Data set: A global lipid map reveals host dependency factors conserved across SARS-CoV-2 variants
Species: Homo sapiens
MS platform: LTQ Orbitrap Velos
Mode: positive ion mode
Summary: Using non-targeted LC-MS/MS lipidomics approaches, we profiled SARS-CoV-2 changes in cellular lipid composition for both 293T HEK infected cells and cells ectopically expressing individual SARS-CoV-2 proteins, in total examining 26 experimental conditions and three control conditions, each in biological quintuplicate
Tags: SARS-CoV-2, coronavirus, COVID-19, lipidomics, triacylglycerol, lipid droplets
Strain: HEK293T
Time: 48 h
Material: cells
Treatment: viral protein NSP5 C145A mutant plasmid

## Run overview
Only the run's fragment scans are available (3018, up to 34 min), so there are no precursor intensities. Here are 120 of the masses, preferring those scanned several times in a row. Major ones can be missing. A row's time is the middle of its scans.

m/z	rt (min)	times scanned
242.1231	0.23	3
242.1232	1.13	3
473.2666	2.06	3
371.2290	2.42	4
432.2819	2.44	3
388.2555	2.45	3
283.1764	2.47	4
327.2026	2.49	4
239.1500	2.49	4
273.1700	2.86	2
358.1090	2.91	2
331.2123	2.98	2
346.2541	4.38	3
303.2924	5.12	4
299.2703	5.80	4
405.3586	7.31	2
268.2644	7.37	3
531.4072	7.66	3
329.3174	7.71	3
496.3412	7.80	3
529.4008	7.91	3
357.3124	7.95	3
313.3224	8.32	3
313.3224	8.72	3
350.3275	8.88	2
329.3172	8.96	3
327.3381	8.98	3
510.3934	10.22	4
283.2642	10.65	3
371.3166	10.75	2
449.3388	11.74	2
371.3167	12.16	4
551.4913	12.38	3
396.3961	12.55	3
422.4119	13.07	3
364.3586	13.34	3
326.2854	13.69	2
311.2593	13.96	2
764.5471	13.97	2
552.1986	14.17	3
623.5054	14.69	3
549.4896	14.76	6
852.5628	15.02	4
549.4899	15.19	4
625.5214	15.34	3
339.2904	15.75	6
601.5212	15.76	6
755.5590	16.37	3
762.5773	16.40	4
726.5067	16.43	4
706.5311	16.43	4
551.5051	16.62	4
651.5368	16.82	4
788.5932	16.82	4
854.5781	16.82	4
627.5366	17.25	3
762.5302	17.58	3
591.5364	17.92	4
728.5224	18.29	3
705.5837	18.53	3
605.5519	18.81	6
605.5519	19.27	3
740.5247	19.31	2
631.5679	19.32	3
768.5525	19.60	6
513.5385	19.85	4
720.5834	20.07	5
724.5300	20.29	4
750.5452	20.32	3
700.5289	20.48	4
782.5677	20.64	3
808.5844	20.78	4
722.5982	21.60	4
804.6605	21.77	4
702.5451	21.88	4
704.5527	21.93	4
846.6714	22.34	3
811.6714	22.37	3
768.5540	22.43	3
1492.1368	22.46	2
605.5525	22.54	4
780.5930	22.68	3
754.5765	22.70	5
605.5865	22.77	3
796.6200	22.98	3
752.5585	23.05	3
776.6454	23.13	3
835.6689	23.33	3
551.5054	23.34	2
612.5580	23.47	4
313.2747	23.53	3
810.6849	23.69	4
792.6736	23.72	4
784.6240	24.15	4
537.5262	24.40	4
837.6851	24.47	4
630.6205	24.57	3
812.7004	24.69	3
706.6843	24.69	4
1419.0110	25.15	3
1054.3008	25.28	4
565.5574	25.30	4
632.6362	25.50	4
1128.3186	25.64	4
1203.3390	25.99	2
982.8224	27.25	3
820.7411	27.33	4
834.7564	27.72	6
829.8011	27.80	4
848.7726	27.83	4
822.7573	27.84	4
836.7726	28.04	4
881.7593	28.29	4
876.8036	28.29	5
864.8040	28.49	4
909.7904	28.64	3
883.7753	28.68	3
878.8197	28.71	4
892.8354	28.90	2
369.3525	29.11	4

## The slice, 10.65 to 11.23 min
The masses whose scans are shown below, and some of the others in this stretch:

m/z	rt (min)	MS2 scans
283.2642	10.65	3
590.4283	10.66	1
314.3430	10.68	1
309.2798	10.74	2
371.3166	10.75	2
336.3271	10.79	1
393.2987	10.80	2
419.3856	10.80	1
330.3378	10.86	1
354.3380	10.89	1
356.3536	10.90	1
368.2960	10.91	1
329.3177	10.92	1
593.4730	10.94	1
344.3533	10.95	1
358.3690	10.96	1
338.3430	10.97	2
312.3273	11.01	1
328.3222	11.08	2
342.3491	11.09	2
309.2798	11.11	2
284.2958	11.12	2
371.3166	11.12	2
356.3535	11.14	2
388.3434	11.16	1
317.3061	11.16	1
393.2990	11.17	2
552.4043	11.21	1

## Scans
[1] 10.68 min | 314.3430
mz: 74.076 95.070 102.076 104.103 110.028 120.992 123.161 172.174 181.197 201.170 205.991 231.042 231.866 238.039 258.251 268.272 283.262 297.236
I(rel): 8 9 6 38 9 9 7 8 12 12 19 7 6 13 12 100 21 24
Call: Ion formula probably C20H44NO+. A better scan would help confirm this. Some main peaks are unassigned, so the spectrum may be mixed.

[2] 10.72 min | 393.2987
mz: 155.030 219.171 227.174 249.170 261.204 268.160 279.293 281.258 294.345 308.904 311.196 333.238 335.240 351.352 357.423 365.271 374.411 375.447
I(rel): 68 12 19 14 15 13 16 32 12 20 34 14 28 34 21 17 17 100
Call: Composition C22H42NaO4+; not identified further. Another ion of the same compound would help confirm this. Some main peaks are unassigned, so the spectrum may be mixed.

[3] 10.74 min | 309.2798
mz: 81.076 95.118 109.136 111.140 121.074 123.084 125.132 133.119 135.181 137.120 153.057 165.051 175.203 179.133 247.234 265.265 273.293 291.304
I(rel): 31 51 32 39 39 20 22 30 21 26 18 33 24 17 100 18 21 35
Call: Ion formula probably C20H37O2+. Some main peaks are unassigned, so the spectrum may be mixed.

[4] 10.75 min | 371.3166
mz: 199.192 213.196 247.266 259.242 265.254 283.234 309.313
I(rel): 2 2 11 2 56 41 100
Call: Ion formula probably C22H43O4+. A better scan would help confirm this.

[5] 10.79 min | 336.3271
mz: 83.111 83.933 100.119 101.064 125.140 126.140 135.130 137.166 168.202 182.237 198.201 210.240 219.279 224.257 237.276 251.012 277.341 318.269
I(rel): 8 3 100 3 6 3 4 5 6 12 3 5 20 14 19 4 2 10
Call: Ion formula probably C22H42NO+. A better scan would help confirm this. Some main peaks are unassigned, so the spectrum may be mixed.

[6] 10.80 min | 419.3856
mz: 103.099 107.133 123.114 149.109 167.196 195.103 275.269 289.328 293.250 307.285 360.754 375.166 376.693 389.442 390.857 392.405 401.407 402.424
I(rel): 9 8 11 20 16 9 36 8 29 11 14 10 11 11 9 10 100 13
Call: Ion formula probably C23H51N2O4+. Another ion of the same compound would help confirm this. Some main peaks are unassigned, so the spectrum may be mixed.

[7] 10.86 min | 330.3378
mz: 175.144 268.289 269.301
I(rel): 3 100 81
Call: Ion formula probably C20H44NO2+. Some main peaks are unassigned, so the spectrum may be mixed.

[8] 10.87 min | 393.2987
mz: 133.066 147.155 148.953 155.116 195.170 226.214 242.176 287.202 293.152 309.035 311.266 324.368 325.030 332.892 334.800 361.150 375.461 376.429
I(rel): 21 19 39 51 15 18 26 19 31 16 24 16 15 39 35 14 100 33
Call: Composition C22H42NaO4+; not identified further. Another ion of the same compound would help confirm this. Some main peaks are unassigned, so the spectrum may be mixed.

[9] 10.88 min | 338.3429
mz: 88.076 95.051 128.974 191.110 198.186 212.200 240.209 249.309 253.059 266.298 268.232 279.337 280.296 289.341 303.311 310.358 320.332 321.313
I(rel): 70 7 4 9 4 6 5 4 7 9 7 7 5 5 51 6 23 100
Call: Ion formula probably C22H44NO+.

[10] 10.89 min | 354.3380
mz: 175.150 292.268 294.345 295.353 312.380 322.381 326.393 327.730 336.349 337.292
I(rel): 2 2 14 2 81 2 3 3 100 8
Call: Ion formula probably C22H44NO2+. A better scan would help confirm this. Some main peaks are unassigned, so the spectrum may be mixed.

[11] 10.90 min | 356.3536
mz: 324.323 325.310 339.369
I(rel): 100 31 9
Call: Composition C22H46NO2+; not identified further.

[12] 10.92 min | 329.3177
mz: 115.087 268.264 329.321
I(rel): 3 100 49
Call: Ion formula probably C19H41N2O2+.
Peak formulas, by exact mass:
  m/z 268.264 C17H34NO+ (loss of C2H7NO)
  m/z 329.321 C19H41N2O2+ (precursor)
Chance of each structure for C19H40N2O2 [M+H]+:
  26% N,N-dimethyl-3-(tetradecanoylamino)propan-1-amine oxide, CCCCCCCCCCCCCC(=O)NCCC[N+](C)(C)[O-]
  74% none of these

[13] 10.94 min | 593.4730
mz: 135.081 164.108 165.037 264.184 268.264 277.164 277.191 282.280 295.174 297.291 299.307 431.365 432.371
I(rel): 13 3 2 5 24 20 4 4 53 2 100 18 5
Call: By mass alone: 135.081 C9H11O+. Formula candidates: C35H65N2O3S+ 0.14.

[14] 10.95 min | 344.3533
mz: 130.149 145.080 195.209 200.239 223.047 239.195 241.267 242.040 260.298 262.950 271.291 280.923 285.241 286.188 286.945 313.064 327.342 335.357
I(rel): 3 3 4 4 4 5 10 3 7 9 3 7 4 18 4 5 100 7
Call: Ion formula probably C21H46NO2+. Some main peaks are unassigned, so the spectrum may be mixed.

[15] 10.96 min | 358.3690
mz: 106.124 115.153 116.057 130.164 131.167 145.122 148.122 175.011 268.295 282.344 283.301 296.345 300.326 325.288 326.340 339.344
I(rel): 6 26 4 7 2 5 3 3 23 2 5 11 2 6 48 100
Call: Composition C22H48NO2+; not identified further.

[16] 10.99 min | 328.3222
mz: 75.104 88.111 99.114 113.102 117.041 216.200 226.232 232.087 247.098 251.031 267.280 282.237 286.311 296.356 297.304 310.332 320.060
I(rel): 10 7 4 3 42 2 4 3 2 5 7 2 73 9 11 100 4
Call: Composition C20H42NO2+; not identified further. Some main peaks are unassigned, so the spectrum may be mixed.

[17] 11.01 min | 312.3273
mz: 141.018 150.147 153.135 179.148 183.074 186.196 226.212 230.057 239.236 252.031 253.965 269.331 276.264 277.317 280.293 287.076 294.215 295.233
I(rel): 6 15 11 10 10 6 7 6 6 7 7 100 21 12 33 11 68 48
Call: Ion formula probably C20H42NO+. A better scan would help confirm this. Some main peaks are unassigned, so the spectrum may be mixed.

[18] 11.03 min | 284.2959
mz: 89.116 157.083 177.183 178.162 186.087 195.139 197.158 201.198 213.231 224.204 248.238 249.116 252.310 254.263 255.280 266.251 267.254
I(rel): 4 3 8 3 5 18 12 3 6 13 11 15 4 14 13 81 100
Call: Ion formula probably C18H38NO+. Some main peaks are unassigned, so the spectrum may be mixed.

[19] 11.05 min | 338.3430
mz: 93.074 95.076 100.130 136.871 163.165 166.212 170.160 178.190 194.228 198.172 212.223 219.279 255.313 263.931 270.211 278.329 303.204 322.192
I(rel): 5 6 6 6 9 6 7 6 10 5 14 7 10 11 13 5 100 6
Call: Ion formula probably C22H44NO+. A better scan would help confirm this. Some main peaks are unassigned, so the spectrum may be mixed.

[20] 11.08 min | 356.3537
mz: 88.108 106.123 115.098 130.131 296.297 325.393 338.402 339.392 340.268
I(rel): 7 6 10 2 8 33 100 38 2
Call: Ion formula probably C22H46NO2+.

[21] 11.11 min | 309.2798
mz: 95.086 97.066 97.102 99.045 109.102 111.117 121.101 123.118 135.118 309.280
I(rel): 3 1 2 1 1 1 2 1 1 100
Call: Composition C20H37O2+; not identified further.
Peak formulas, by exact mass:
  m/z 95.086 C7H11+
  m/z 97.066 C6H9O+
  m/z 97.102 C7H13+
  m/z 99.045 C5H7O2+
  m/z 109.102 C8H13+
  m/z 111.117 C8H15+
  m/z 121.101 C9H13+
  m/z 123.118 C9H15+
  m/z 135.118 C10H15+
  m/z 309.280 C20H37O2+ (precursor)

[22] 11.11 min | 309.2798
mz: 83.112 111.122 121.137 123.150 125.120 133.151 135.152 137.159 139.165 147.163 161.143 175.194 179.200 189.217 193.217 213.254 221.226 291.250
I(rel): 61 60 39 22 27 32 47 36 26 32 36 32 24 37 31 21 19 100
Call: Ion formula probably C20H37O2+. Some main peaks are unassigned, so the spectrum may be mixed.

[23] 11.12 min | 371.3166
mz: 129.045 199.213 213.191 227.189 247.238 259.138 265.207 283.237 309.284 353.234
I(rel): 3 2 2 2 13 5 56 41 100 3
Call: Ion formula probably C22H43O4+. A better scan would help confirm this. Some main peaks are unassigned, so the spectrum may be mixed.

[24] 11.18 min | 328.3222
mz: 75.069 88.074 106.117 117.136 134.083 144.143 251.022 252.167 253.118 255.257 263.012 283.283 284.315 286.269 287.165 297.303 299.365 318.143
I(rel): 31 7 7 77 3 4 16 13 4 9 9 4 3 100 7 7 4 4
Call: Ion formula probably C20H42NO2+. Some main peaks are unassigned, so the spectrum may be mixed.

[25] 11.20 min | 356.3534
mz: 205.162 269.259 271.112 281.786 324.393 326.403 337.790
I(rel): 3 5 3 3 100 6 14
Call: Composition C22H46NO2+; not identified further. Some main peaks are unassigned, so the spectrum may be mixed.

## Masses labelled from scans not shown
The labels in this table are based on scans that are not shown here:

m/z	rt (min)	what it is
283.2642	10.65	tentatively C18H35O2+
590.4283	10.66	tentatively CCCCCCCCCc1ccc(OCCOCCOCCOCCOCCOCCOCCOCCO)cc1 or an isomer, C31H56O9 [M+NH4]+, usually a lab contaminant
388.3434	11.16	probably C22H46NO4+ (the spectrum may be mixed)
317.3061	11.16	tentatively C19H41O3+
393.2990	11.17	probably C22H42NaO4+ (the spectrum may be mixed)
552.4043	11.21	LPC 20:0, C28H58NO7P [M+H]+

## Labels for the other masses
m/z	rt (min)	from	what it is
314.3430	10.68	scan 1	tentatively C20H44NO+ (the spectrum may be mixed)
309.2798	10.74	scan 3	tentatively C20H37O2+ (the spectrum may be mixed)
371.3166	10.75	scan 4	tentatively C22H43O4+
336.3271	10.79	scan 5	tentatively C22H42NO+ (the spectrum may be mixed)
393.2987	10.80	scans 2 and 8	probably C22H42NaO4+ (the spectrum may be mixed)
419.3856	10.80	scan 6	tentatively C23H51N2O4+ (the spectrum may be mixed)
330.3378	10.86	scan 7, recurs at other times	tentatively C20H44NO2+ (the spectrum may be mixed) (perhaps background, or a peak's tail)
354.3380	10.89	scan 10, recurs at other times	tentatively C22H44NO2+ (the spectrum may be mixed) (perhaps background, or a peak's tail)
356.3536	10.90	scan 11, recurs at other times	probably C22H46NO2+ (perhaps background, or a peak's tail)
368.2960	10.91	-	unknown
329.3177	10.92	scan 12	tentatively C19H41N2O2+
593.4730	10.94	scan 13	unknown
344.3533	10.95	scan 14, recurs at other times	tentatively C21H46NO2+ (the spectrum may be mixed) (perhaps background, or a peak's tail)
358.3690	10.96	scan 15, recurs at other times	probably C22H48NO2+ (perhaps background, or a peak's tail)
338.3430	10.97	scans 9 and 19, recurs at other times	tentatively C22H44NO+ (perhaps background, or a peak's tail)
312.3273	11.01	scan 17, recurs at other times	tentatively C20H42NO+ (the spectrum may be mixed) (perhaps background, or a peak's tail)
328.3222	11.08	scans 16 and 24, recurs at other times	probably C20H42NO2+ (the spectrum may be mixed) (perhaps background, or a peak's tail)
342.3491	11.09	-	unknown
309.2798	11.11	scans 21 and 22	C20H37O2+
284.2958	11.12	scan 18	tentatively C18H38NO+ (the spectrum may be mixed)
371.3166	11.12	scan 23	tentatively C22H43O4+ (the spectrum may be mixed)
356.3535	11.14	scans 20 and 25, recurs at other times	tentatively C22H46NO2+ (perhaps background, or a peak's tail)